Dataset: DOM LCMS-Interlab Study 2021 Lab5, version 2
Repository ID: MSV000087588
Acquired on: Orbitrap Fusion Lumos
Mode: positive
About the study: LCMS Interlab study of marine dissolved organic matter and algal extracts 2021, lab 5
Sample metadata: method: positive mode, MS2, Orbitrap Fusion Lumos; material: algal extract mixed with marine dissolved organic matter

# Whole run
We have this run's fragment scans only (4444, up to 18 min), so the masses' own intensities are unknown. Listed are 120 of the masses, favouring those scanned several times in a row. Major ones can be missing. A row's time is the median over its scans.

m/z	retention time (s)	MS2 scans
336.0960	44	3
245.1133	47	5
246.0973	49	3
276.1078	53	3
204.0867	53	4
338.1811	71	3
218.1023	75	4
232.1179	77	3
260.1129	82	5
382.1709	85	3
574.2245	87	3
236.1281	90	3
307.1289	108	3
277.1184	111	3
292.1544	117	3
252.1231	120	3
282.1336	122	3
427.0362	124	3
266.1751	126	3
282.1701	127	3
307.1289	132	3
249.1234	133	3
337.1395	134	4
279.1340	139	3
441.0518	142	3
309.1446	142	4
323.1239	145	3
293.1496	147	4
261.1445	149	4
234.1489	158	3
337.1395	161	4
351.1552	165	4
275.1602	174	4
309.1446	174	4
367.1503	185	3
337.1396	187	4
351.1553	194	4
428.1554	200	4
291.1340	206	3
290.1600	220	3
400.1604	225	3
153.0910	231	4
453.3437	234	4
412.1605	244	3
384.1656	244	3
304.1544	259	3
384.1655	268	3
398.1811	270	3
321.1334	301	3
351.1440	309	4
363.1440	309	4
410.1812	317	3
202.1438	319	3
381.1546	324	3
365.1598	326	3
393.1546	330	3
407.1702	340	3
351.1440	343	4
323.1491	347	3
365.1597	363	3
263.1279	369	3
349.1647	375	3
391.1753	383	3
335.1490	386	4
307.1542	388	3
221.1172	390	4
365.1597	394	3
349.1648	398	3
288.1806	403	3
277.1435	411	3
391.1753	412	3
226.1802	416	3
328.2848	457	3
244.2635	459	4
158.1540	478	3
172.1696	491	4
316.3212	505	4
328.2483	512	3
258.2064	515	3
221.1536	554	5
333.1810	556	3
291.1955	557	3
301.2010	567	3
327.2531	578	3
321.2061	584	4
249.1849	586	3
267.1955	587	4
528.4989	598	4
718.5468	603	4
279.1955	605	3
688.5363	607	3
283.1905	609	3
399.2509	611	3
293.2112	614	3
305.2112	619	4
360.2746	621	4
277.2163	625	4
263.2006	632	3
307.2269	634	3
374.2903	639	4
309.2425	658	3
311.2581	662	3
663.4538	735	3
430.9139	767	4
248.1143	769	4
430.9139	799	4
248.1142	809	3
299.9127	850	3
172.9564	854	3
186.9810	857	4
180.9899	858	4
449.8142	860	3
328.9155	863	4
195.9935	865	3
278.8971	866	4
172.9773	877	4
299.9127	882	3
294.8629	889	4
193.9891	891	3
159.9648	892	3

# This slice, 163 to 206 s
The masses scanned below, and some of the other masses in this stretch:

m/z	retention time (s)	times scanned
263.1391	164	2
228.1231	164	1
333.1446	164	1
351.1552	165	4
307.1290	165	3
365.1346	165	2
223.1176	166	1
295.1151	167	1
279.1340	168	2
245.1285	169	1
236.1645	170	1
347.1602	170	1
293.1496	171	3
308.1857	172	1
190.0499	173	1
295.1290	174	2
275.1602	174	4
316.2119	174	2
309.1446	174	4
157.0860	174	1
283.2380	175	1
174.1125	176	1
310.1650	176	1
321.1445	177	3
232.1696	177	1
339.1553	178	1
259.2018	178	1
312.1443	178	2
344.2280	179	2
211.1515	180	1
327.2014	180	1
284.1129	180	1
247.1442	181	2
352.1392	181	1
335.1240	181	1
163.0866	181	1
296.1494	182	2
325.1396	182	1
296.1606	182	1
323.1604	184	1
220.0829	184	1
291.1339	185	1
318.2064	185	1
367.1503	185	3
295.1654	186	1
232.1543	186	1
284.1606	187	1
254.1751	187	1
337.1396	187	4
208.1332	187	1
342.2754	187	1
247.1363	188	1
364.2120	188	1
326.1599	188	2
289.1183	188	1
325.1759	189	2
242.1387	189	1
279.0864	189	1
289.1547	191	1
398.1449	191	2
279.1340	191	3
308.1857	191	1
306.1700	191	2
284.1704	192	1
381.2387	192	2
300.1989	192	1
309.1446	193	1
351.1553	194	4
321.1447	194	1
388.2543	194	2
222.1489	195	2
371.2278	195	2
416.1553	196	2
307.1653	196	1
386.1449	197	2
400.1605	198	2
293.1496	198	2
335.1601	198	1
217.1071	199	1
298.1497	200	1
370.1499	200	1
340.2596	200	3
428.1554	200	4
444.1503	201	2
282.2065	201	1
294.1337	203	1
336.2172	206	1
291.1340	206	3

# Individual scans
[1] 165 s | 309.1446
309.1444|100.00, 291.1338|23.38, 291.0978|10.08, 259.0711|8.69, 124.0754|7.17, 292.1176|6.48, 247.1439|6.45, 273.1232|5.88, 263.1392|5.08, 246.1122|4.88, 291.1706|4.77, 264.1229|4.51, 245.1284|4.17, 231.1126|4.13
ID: Ion formula C15H21N2O5+; adduct and structure open. (p = 0.92).
Peaks:
  309.1444 precursor
  292.1176 C15H18NO5+ (loss of NH3)
  291.1338 C15H19N2O4+ (loss of H2O)
  273.1232 C15H17N2O3+ (loss of 2 H2O)
  264.1229 C14H18NO4+ (loss of CH3NO)
  263.1392 C14H19N2O3+ (loss of CH2O2)
  247.1439 C14H19N2O2+ (loss of CH2O3)
  246.1122 C14H16NO3+ (loss of CH5NO2)
  245.1284 C14H17N2O2+ (loss of CH2O2 + H2O)
  231.1126 C13H15N2O2+ (loss of C2H6O3)
  124.0754 C7H10NO+

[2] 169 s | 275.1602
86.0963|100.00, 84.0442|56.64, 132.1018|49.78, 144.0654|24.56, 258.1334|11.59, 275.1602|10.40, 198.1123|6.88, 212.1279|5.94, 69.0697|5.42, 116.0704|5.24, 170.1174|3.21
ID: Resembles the [M+H]+ spectrum of gamma-Glutamylleucine (CC(C)CC(NC(=O)CCC(N)C(=O)O)C(=O)O, m/z 261.1445); the precursor differs by +CH2. Formula C12H22N2O5, [M+H]+. Likely change: one more CH2 (methylated form or homolog).
Peaks:
  275.1602 precursor
  258.1334 C12H20NO5+ (loss of NH3)
  212.1279 C11H18NO3+ (loss of CH5NO2)
  198.1123 C10H16NO3+ (loss of C2H7NO2)
  170.1174 C9H16NO2+
  144.0654 C6H10NO3+
  132.1018 C6H14NO2+
  116.0704 C5H10NO2+
  86.0963 C5H12N+
  84.0442 C4H6NO+

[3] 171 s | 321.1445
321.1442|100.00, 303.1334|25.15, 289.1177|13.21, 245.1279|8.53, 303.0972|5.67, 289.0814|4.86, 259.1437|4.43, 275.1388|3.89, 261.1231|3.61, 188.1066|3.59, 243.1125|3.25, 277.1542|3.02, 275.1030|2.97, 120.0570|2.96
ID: Ion formula C16H21N2O5+; adduct and structure open. (p = 0.94).
Peaks:
  321.1442 precursor
  303.1334 C16H19N2O4+ (loss of H2O)
  289.1177 C15H17N2O4+ (loss of CH4O)
  277.1542 C15H21N2O3+ (loss of CO2)
  275.1388 C15H19N2O3+ (loss of CH2O2)
  275.1030 C14H15N2O4+ (loss of C2H6O)
  261.1231 C14H17N2O3+ (loss of C2H4O2)
  259.1437 C15H19N2O2+ (loss of CH2O3)
  245.1279 C14H17N2O2+ (loss of C2H4O3)
  243.1125 C14H15N2O2+ (loss of C2H6O3)
  188.1066 C12H14NO+
  120.0570 C8H8O+•

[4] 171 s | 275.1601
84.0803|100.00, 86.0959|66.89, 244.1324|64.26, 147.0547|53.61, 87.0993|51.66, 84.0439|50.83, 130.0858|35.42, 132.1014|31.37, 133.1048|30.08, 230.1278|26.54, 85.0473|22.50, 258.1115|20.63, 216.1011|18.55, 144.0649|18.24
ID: Ion formula C12H23N2O5+; adduct and structure open. (p = 0.91). Class: Carboxylic acids and derivatives.
Peaks:
  147.0547 C8H7N2O+
  144.0649 C6H10NO3+
  132.1014 C6H14NO2+
  130.0858 C6H12NO2+
  86.0959 C5H12N+
  84.0803 C5H10N+
  84.0439 C4H6NO+

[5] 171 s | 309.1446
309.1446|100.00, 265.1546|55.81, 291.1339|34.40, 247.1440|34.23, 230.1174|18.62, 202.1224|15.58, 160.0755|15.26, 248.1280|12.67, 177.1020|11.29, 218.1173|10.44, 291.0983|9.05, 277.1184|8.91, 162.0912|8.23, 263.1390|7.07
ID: Ion formula C15H21N2O5+; adduct and structure open. (p = 1.00).
Peaks:
  309.1446 precursor
  291.1339 C15H19N2O4+ (loss of H2O)
  277.1184 C14H17N2O4+ (loss of CH4O)
  265.1546 C14H21N2O3+ (loss of CO2)
  263.1390 C14H19N2O3+ (loss of CH2O2)
  248.1280 C14H18NO3+ (loss of CH3NO2)
  247.1440 C14H19N2O2+ (loss of CH2O3)
  230.1174 C14H16NO2+ (loss of CH5NO3)
  218.1173 C13H16NO2+ (loss of C2H5NO3)
  202.1224 C13H16NO+
  177.1020 C10H13N2O+
  162.0912 C10H12NO+
  160.0755 C10H10NO+

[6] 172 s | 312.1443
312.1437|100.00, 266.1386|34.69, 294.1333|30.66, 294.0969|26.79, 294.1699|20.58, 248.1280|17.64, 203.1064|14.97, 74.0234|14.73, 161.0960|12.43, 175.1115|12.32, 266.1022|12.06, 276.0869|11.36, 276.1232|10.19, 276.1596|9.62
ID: Likely formula C15H21NO6 ([M+H]+, ion C15H22NO6+). (p = 0.90).
Peaks:
  312.1437 precursor
  294.1333 C15H20NO5+ (loss of H2O)
  276.1232 C15H18NO4+ (loss of 2 H2O)
  266.1386 C14H20NO4+ (loss of CH2O2)
  266.1022 C13H16NO5+ (loss of C2H6O)
  248.1280 C14H18NO3+ (loss of CH2O2 + H2O)
  203.1064 C13H15O2+
  175.1115 C12H15O+
  161.0960 C11H13O+
  74.0234 C2H4NO2+

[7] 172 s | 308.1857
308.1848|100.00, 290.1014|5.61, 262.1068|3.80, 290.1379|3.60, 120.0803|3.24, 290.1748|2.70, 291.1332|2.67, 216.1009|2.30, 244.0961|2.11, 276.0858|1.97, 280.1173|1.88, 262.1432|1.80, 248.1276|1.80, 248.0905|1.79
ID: Tentative composition C17H26NO4+. A better scan would help confirm this.

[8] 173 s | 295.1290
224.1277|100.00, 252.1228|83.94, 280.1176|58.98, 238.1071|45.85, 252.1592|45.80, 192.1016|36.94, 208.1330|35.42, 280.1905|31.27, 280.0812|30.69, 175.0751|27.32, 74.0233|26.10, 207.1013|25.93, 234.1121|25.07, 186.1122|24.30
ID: Likely formula C14H18N2O5 ([M+H]+, ion C14H19N2O5+). (p = 0.77).
Peaks:
  252.1228 C13H18NO4+ (loss of HNCO)
  238.1071 C12H16NO4+ (loss of C2H3NO)
  234.1121 C13H16NO3+ (loss of CH3NO2)
  224.1277 C12H18NO3+ (loss of C2HNO2)
  208.1330 C12H18NO2+ (loss of C2HNO3)
  207.1013 C12H15O3+ (loss of C2H4N2O2)
  192.1016 C11H14NO2+
  186.1122 C9H16NO3+
  175.0751 C11H11O2+
  74.0233 C2H4NO2+

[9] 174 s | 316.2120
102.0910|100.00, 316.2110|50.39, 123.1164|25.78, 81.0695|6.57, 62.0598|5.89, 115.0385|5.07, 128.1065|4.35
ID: Likely formula C16H29NO5 ([M+H]+, ion C16H30NO5+). (p = 0.91). Class: Fatty Acyls.
Candidates for C16H29NO5 [M+H]+, with the chance of each:
  COC(=O)CCC(=O)OCCN1C(C)(C)CC(O)CC1(C)C (11%)
  CC1(C)CC(OC(=O)CCCC(=O)O)CC(C)(C)N1CCO (in silico) (3%)
  COC(=O)CCC(=O)OC1CC(C)(C)N(CCO)C(C)(C)C1 (in silico) (3%)
  none of these (83%)
Peaks:
  316.2110 precursor
  128.1065 C7H14NO+
  123.1164 C9H15+
  115.0385 C5H7O3+
  102.0910 C5H12NO+
  81.0695 C6H9+
  62.0598 C2H8NO+

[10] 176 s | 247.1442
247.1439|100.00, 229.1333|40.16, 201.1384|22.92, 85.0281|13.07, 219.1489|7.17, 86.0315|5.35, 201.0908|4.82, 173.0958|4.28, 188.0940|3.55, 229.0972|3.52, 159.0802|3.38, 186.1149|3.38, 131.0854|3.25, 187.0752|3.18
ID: Ion formula C14H19N2O2+; adduct and structure open. (p = 0.98).
Peaks:
  247.1439 precursor
  229.1333 C14H17N2O+ (loss of H2O)
  219.1489 C13H19N2O+ (loss of CO)
  201.1384 C13H17N2+ (loss of CH2O2)
  201.0908 C13H13O2+ (loss of CH6N2)
  187.0752 C12H11O2+ (loss of C2H8N2)
  173.0958 C12H13O+ (loss of C2H6N2O)
  159.0802 C11H11O+ (loss of C3H8N2O)
  131.0854 C10H11+
  85.0281 C4H5O2+

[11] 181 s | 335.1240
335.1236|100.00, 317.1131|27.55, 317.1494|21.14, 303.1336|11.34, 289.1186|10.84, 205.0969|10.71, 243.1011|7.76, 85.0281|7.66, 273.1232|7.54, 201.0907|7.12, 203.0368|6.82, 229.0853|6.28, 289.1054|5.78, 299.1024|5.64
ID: Likely formula C16H18N2O6 ([M+H]+, ion C16H19N2O6+). (p = 0.84).
Peaks:
  335.1236 precursor
  317.1131 C16H17N2O5+ (loss of H2O)
  299.1024 C16H15N2O4+ (loss of 2 H2O)
  289.1186 C15H17N2O4+ (loss of CH2O2)
  273.1232 C15H17N2O3+ (loss of CH2O3)
  243.1011 C15H15O3+ (loss of CH4N2O3)
  229.0853 C14H13O3+
  205.0969 C11H13N2O2+
  201.0907 C13H13O2+
  85.0281 C4H5O2+

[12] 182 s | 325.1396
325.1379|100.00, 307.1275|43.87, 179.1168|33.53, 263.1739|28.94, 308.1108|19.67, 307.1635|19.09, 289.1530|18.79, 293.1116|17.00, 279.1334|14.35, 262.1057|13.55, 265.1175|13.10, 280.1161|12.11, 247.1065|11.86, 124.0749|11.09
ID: Ion formula C15H21N2O6+; adduct and structure open. A better scan would help confirm this. (p = 0.93).
Peaks:
  325.1379 precursor
  307.1275 C15H19N2O5+ (loss of H2O)
  293.1116 C14H17N2O5+ (loss of CH4O)
  279.1334 C14H19N2O4+ (loss of CH2O2)
  265.1175 C13H17N2O4+ (loss of C2H4O2)
  247.1065 C13H15N2O3+ (loss of C2H6O3)
  179.1168 C10H15N2O+
  124.0749 C7H10NO+

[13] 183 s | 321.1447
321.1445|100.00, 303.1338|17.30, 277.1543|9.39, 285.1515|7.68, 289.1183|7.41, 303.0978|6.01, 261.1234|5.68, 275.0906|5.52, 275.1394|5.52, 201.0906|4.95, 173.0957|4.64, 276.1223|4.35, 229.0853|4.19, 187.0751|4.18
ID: Ion formula C16H21N2O5+; adduct and structure open. A better scan would help confirm this. (p = 0.95).
Peaks:
  321.1445 precursor
  303.1338 C16H19N2O4+ (loss of H2O)
  289.1183 C15H17N2O4+ (loss of CH4O)
  277.1543 C15H21N2O3+ (loss of CO2)
  276.1223 C15H18NO4+ (loss of CH3NO)
  275.1394 C15H19N2O3+ (loss of CH2O2)
  275.0906 C15H15O5+ (loss of CH6N2)
  261.1234 C14H17N2O3+ (loss of C2H4O2)
  229.0853 C14H13O3+ (loss of C2H8N2O2)
  201.0906 C13H13O2+
  187.0751 C12H11O2+
  173.0957 C12H13O+

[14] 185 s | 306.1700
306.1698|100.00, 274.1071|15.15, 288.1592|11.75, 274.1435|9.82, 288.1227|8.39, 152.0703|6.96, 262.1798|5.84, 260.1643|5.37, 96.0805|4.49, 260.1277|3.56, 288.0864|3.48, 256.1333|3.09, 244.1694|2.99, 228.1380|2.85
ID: Ion formula C17H24NO4+; adduct and structure open. (p = 0.99).
Peaks:
  306.1698 precursor
  288.1592 C17H22NO3+ (loss of H2O)
  274.1435 C16H20NO3+ (loss of CH4O)
  262.1798 C16H24NO2+ (loss of CO2)
  260.1643 C16H22NO2+ (loss of CH2O2)
  260.1277 C15H18NO3+ (loss of C2H6O)
  256.1333 C16H18NO2+
  244.1694 C16H22NO+ (loss of CH2O3)
  228.1380 C15H18NO+ (loss of C2H6O3)
  152.0703 C8H10NO2+
  96.0805 C6H10N+

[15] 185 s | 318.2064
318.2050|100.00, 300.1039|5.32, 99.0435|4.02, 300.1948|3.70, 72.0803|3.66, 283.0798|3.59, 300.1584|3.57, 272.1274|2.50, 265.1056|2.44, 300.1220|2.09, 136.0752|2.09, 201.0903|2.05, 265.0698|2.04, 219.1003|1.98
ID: Tentative composition C19H28NO3+. A better scan would help confirm this. (p = 0.84).
Peaks:
  318.2050 precursor
  300.1948 C19H26NO2+ (loss of H2O)
  219.1003 C13H15O3+ (loss of C6H13N)
  201.0903 C13H13O2+
  136.0752 C8H10NO+
  99.0435 C5H7O2+
  72.0803 C4H10N+

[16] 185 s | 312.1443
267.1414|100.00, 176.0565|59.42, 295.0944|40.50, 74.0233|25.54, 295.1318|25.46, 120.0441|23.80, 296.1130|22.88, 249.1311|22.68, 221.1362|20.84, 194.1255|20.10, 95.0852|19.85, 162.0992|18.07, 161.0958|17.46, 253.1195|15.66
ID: Likely formula C15H21NO6 ([M+H]+, ion C15H22NO6+).

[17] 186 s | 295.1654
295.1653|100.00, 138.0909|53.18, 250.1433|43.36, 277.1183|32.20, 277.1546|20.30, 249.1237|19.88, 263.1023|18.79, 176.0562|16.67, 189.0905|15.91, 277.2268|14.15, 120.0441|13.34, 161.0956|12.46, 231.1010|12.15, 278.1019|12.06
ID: Tentative composition C15H23N2O4+. (p = 0.77).
Peaks:
  295.1653 precursor
  277.1546 C15H21N2O3+ (loss of H2O)
  250.1433 C14H20NO3+ (loss of CH3NO)
  249.1237 C13H17N2O3+ (loss of C2H6O)
  231.1010 C14H15O3+
  189.0905 C12H13O2+
  161.0956 C11H13O+
  138.0909 C8H12NO+
  120.0441 C7H6NO+

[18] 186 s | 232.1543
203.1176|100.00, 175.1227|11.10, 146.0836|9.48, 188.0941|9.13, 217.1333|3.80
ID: Ion formula C11H22NO4+; adduct and structure open. A better scan would help confirm this. Some main peaks are unassigned, so the spectrum may be mixed.

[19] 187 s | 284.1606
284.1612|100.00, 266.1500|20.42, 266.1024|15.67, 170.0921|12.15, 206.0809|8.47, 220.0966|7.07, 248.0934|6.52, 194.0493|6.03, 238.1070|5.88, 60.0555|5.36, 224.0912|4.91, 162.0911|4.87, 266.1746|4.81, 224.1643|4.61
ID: Tentative composition C13H22N3O4+. This ion alone may not settle the call. (p = 0.77).
Peaks:
  284.1612 precursor
  266.1500 C13H20N3O3+ (loss of H2O)
  238.1070 C12H16NO4+ (loss of CH6N2)
  224.0912 C11H14NO4+ (loss of C2H8N2)
  220.0966 C12H14NO3+
  206.0809 C11H12NO3+
  170.0921 C7H12N3O2+
  162.0911 C10H12NO+

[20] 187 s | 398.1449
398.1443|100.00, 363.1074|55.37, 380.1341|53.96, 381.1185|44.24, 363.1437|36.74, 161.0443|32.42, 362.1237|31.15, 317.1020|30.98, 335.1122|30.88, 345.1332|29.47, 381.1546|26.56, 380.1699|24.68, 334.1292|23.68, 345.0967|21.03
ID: Tentative composition C18H24NO9+. (p = 0.89).
Peaks:
  398.1443 precursor
  380.1341 C18H22NO8+ (loss of H2O)
  363.1074 C18H19O8+ (loss of H2O + NH3)
  362.1237 C18H20NO7+ (loss of 2 H2O)
  345.0967 C18H17O7+ (loss of 2 H2O + NH3)
  335.1122 C17H19O7+ (loss of CH5NO2)
  317.1020 C17H17O6+
  161.0443 C6H9O5+

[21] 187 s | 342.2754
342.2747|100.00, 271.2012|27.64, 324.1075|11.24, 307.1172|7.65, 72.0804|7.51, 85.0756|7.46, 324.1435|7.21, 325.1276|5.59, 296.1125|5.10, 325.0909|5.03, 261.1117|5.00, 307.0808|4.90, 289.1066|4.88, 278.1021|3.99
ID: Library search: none. No confident formula. Low-mass fragments fit 85.0756 C4H9N2+, 72.0804 C4H10N+.

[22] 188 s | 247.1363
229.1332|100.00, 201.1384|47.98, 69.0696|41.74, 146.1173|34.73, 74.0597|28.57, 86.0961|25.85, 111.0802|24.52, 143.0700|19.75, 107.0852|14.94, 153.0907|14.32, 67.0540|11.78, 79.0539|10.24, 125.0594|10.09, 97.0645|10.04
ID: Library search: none. No confident formula. Low-mass fragments fit 143.0700 C7H11O3+, 111.0802 C7H11O+, 97.0645 C6H9O+, 74.0597 C3H8NO+, 69.0696 C5H9+, 67.0540 C5H7+.

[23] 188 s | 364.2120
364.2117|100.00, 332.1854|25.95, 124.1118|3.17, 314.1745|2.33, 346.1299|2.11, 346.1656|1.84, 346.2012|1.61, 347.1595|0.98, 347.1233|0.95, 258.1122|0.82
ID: Likely formula C20H29NO5 ([M+H]+, ion C20H30NO5+). (p = 0.82).
Peaks:
  364.2117 precursor
  346.2012 C20H28NO4+ (loss of H2O)
  332.1854 C19H26NO4+ (loss of CH4O)
  314.1745 C19H24NO3+
  124.1118 C8H14N+

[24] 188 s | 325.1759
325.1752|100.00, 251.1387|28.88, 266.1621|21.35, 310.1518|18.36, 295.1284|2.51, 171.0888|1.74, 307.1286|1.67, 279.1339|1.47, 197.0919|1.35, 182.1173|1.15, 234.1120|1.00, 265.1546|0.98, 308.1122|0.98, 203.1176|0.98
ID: Likely formula C16H24N2O5 ([M+H]+, ion C16H25N2O5+). A better scan would help confirm this. (p = 0.80).
Candidates for C16H24N2O5 [M+H]+, with the chance of each:
  COC1=C(NC2=CCCCC2)CC(O)(CO)CC1=NCC(=O)O (in silico) (12%)
  none of these (88%)
Peaks:
  325.1752 precursor
  310.1518 C15H22N2O5+•
  295.1284 C14H19N2O5+ (loss of C2H6)
  279.1339 C14H19N2O4+ (loss of C2H6O)
  266.1621 C14H22N2O3+•
  251.1387 C13H19N2O3+ (loss of C3H6O2)
  197.0919 C9H13N2O3+

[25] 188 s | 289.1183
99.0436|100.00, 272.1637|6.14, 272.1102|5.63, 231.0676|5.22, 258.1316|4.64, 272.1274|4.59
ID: Tentative composition C15H17N2O4+. Possibly formed in the source. (p = 0.54).
Peaks:
  99.0436 C5H7O2+

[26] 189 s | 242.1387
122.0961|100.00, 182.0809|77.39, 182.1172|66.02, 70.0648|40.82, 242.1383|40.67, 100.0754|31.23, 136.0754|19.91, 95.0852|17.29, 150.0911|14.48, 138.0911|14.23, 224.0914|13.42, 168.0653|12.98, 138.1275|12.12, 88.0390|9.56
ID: [M+H]+ of C12H19NO4; best candidate, uncertain: C=C(C)C1CNC(C(=O)OC)C1CC(=O)OC. (p = 0.55). Class: Carboxylic acids and derivatives.
Candidates for C12H19NO4 [M+H]+, with the chance of each:
  C=C(C)C1CNC(C(=O)OC)C1CC(=O)OC (55%)
  none of these (45%)
Peaks:
  242.1383 precursor
  182.1172 C10H16NO2+ (loss of C2H4O2)
  182.0809 C9H12NO3+ (loss of C3H8O)
  168.0653 C8H10NO3+ (loss of C4H10O)
  150.0911 C9H12NO+ (loss of C3H8O3)
  138.1275 C9H16N+
  138.0911 C8H12NO+
  136.0754 C8H10NO+
  122.0961 C8H12N+
  100.0754 C5H10NO+
  95.0852 C7H11+
  88.0390 C3H6NO2+
  70.0648 C4H8N+

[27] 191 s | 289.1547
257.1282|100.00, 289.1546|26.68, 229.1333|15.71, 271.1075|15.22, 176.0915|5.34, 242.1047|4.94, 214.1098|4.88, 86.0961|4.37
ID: [M+H]+ of C16H20N2O3; best candidate, uncertain: COC(=O)c1ccc(C)cc1C1=NC(C)(C(C)C)C(=O)N1. (p = 0.61).
Candidates for C16H20N2O3 [M+H]+, with the chance of each:
  COC(=O)c1ccc(C)cc1C1=NC(C)(C(C)C)C(=O)N1 (61%)
  Imazamethabenz methyl (meta), COC(=O)c1cc(C)ccc1C1=NC(C)(C(C)C)C(=O)N1 (16%)
  Rollipyrrole, C=CC1=C(C)C(=O)NC1(C=C1NC(=O)C(CC)=C1C)OC (6%)
  CCC1=C(C)C(=O)NC1=Cc1[nH]c(C)c(C(=O)OC)c1C (4%)
  none of these (13%)
Peaks:
  289.1546 precursor
  257.1282 C15H17N2O2+ (loss of CH4O)
  229.1333 C14H17N2O+ (loss of C2H4O2)
  86.0961 C5H12N+

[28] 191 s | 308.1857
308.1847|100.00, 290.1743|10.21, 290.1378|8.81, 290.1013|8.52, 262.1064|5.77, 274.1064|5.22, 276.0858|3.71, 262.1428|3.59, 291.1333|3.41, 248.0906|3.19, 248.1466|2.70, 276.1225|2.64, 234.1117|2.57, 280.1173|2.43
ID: Tentative composition C17H26NO4+. This spectrum alone may not be enough to confirm it.

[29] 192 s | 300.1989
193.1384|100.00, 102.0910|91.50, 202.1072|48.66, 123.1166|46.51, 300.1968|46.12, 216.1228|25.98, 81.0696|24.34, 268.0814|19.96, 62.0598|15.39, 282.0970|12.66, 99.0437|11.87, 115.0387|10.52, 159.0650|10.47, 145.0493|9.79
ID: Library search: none. No confident formula. Low-mass fragments fit 123.1166 C9H15+, 102.0910 C5H12NO+, 99.0437 C5H7O2+, 81.0696 C6H9+, 62.0598 C2H8NO+.

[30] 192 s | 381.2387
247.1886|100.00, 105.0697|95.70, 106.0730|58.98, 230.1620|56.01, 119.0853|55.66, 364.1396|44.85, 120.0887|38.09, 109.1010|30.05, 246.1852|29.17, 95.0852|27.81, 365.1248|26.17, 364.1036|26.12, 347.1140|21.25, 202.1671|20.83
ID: Tentative composition C20H33N2O5+. This ion alone may not settle the call. (p = 0.76).
Peaks:
  246.1852 C16H24NO+
  119.0853 C9H11+
  109.1010 C8H13+
  105.0697 C8H9+
  95.0852 C7H11+

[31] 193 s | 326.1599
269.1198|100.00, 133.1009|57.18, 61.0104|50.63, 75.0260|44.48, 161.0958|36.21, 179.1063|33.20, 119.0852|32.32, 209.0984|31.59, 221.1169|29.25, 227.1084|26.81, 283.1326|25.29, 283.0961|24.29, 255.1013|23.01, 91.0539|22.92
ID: Tentative composition C16H24NO6+. A better scan would help confirm this. (p = 0.89).
Peaks:
  255.1013 C16H15O3+
  221.1169 C13H17O3+
  179.1063 C11H15O2+
  161.0958 C11H13O+
  133.1009 C10H13+
  119.0852 C9H11+
  91.0539 C7H7+

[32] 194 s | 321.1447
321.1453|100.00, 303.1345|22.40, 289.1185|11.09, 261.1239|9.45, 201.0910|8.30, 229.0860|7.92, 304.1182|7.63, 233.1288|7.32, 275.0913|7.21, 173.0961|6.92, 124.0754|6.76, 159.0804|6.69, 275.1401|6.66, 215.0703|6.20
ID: Ion formula C16H21N2O5+; adduct and structure open. A better scan would help confirm this. (p = 0.95).
Peaks:
  321.1453 precursor
  304.1182 C16H18NO5+ (loss of NH3)
  289.1185 C15H17N2O4+ (loss of CH4O)
  275.0913 C15H15O5+ (loss of CH6N2)
  233.1288 C13H17N2O2+ (loss of C3H4O3)
  229.0860 C14H13O3+ (loss of C2H8N2O2)
  215.0703 C13H11O3+
  201.0910 C13H13O2+
  173.0961 C12H13O+
  159.0804 C11H11O+
  124.0754 C7H10NO+

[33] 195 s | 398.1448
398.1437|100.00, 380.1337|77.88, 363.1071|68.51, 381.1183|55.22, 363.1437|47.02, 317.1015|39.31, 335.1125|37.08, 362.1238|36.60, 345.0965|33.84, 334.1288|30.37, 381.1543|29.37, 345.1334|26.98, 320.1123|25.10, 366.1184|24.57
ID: Tentative composition C18H24NO9+. (p = 0.89).
Peaks:
  398.1437 precursor
  381.1183 C18H21O9+ (loss of NH3)
  380.1337 C18H22NO8+ (loss of H2O)
  366.1184 C17H20NO8+ (loss of CH4O)
  363.1071 C18H19O8+ (loss of H2O + NH3)
  345.0965 C18H17O7+ (loss of 2 H2O + NH3)
  335.1125 C17H19O7+ (loss of CH5NO2)
  334.1288 C17H20NO6+ (loss of CH2O2 + H2O)
  320.1123 C16H18NO6+ (loss of C2H6O3)
  317.1015 C17H17O6+

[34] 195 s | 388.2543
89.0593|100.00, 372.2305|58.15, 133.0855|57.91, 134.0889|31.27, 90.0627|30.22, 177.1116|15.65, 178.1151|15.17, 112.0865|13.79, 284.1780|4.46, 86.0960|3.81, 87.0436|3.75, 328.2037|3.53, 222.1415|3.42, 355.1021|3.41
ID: [M+NH4]+ of C16H34O9, probably Octaethylene glycol, OCCOCCOCCOCCOCCOCCOCCOCCO. (p = 0.77). Class: Organooxygen compounds.
Candidates for C16H34O9 [M+NH4]+, with the chance of each:
  Octaethylene glycol, OCCOCCOCCOCCOCCOCCOCCOCCO (77%)
  none of these (23%)
Peaks:
  177.1116 C8H17O4+ (*CCOCCOCCOCCO)
  133.0855 C6H13O3+ (*CCOCCOCCO)
  89.0593 C4H9O2+ (*CCOCCO)

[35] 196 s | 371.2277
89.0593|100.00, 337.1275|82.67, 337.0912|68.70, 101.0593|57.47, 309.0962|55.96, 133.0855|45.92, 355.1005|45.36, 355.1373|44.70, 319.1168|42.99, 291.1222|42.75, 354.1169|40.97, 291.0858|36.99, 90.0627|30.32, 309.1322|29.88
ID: Elutes with scan 34, and the two masses fit one molecule, C16H34O9, as [M+NH4]+ there and [M+H]+ here. From this scan alone: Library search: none. No confident formula. Low-mass fragments fit 133.0855 C6H13O3+, 101.0593 C5H9O2+, 89.0593 C4H9O2+.

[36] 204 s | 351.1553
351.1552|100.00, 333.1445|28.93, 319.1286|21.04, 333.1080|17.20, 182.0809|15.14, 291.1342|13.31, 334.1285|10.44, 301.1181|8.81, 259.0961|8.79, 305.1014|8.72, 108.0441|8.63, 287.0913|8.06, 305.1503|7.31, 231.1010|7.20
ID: Ion formula C17H23N2O6+; adduct and structure open. (p = 1.00).
Peaks:
  351.1552 precursor
  334.1285 C17H20NO6+ (loss of NH3)
  333.1445 C17H21N2O5+ (loss of H2O)
  319.1286 C16H19N2O5+ (loss of CH4O)
  305.1014 C16H17O6+ (loss of CH6N2)
  301.1181 C16H17N2O4+
  291.1342 C15H19N2O4+ (loss of C2H4O2)
  287.0913 C16H15O5+
  259.0961 C15H15O4+ (loss of C2H8N2O2)
  231.1010 C14H15O3+
  182.0809 C9H12NO3+
  108.0441 C6H6NO+

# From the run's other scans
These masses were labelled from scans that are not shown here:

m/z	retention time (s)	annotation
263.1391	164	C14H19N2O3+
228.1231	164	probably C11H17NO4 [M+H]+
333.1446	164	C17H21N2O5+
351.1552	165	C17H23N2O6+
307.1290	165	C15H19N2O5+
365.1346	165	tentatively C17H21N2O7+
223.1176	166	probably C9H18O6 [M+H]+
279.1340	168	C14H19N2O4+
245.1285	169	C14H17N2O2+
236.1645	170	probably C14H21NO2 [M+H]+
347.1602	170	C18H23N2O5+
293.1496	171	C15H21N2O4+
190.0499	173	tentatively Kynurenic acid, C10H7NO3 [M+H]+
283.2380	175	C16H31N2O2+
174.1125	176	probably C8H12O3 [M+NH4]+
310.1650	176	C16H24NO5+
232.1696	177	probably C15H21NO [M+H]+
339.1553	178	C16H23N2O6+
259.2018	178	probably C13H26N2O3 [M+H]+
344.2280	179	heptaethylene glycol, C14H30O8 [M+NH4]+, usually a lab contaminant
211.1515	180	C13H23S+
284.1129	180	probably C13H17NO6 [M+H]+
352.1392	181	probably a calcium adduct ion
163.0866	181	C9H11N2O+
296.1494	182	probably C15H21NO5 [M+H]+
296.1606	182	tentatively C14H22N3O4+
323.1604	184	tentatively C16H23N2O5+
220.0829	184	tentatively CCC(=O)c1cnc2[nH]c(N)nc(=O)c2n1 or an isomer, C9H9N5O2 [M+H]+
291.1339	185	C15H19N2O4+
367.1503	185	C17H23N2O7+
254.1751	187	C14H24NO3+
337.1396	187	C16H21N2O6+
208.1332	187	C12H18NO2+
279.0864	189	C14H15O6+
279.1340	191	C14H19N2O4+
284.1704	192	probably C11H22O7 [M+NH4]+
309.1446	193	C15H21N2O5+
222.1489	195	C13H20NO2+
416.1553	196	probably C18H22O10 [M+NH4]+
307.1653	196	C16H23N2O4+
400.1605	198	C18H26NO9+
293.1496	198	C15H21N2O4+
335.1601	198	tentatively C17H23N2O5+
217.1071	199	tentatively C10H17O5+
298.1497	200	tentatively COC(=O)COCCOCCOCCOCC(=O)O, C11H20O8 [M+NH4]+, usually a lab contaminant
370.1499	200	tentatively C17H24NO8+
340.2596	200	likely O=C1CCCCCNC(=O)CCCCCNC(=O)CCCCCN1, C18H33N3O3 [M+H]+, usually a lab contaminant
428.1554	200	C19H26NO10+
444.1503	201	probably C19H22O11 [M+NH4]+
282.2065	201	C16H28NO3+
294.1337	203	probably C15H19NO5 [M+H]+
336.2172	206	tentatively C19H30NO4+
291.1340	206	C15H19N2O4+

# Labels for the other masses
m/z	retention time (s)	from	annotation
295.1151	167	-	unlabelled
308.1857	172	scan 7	tentatively C17H26NO4+
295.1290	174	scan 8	probably C14H18N2O5 [M+H]+
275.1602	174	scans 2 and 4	probably C12H22N2O5 [M+H]+
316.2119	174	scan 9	probably C16H29NO5 [M+H]+
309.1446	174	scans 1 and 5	C15H21N2O5+
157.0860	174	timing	probably [M+H]+ of the molecule that gives 174.1125 (C8H12O3)
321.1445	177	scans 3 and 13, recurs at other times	C16H21N2O5+ (perhaps background, or a peak's tail)
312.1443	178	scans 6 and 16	probably C15H21NO6 [M+H]+
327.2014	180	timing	probably [M+H]+ of the molecule that gives 344.2280 (heptaethylene glycol), usually a lab contaminant
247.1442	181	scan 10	C14H19N2O2+
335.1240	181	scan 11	probably C16H18N2O6 [M+H]+
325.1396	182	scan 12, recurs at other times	probably C15H21N2O6+ (perhaps background, or a peak's tail)
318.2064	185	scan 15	tentatively C19H28NO3+
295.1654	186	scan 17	tentatively C15H23N2O4+
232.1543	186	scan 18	probably C11H22NO4+ (the spectrum may be mixed)
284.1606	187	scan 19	tentatively C13H22N3O4+
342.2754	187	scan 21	unlabelled
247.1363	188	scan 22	unlabelled
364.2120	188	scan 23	probably C20H29NO5 [M+H]+
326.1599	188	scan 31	tentatively C16H24NO6+
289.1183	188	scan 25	tentatively C15H17N2O4+
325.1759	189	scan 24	probably C16H24N2O5 [M+H]+
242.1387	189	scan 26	tentatively C=C(C)C1CNC(C(=O)OC)C1CC(=O)OC, C12H19NO4 [M+H]+
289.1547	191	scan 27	tentatively COC(=O)c1ccc(C)cc1C1=NC(C)(C(C)C)C(=O)N1, C16H20N2O3 [M+H]+
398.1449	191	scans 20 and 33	tentatively C18H24NO9+
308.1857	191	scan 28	tentatively C17H26NO4+
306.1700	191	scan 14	C17H24NO4+
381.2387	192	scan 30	tentatively C20H33N2O5+
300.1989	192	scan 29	unlabelled
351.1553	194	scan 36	C17H23N2O6+
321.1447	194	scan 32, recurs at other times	probably C16H21N2O5+ (perhaps background, or a peak's tail)
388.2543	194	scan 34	likely Octaethylene glycol, C16H34O9 [M+NH4]+, usually a lab contaminant
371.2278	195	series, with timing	probably [M+H]+ of the molecule that gives 388.2543 (likely Octaethylene glycol), usually a lab contaminant
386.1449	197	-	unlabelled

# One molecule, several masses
- At 176 s, 2 masses probably come from one molecule, C8H12O3: 174.1125 [M+NH4]+ and 157.0860 [M+H]+.
- At 179 s, 2 masses probably come from one molecule, heptaethylene glycol (C14H30O8), usually a lab contaminant: 344.2280 [M+NH4]+ and 327.2014 [M+H]+.
- At 194 s, 2 masses probably come from one molecule, likely Octaethylene glycol (C16H34O9), usually a lab contaminant: 388.2543 [M+NH4]+ and 371.2278 [M+H]+.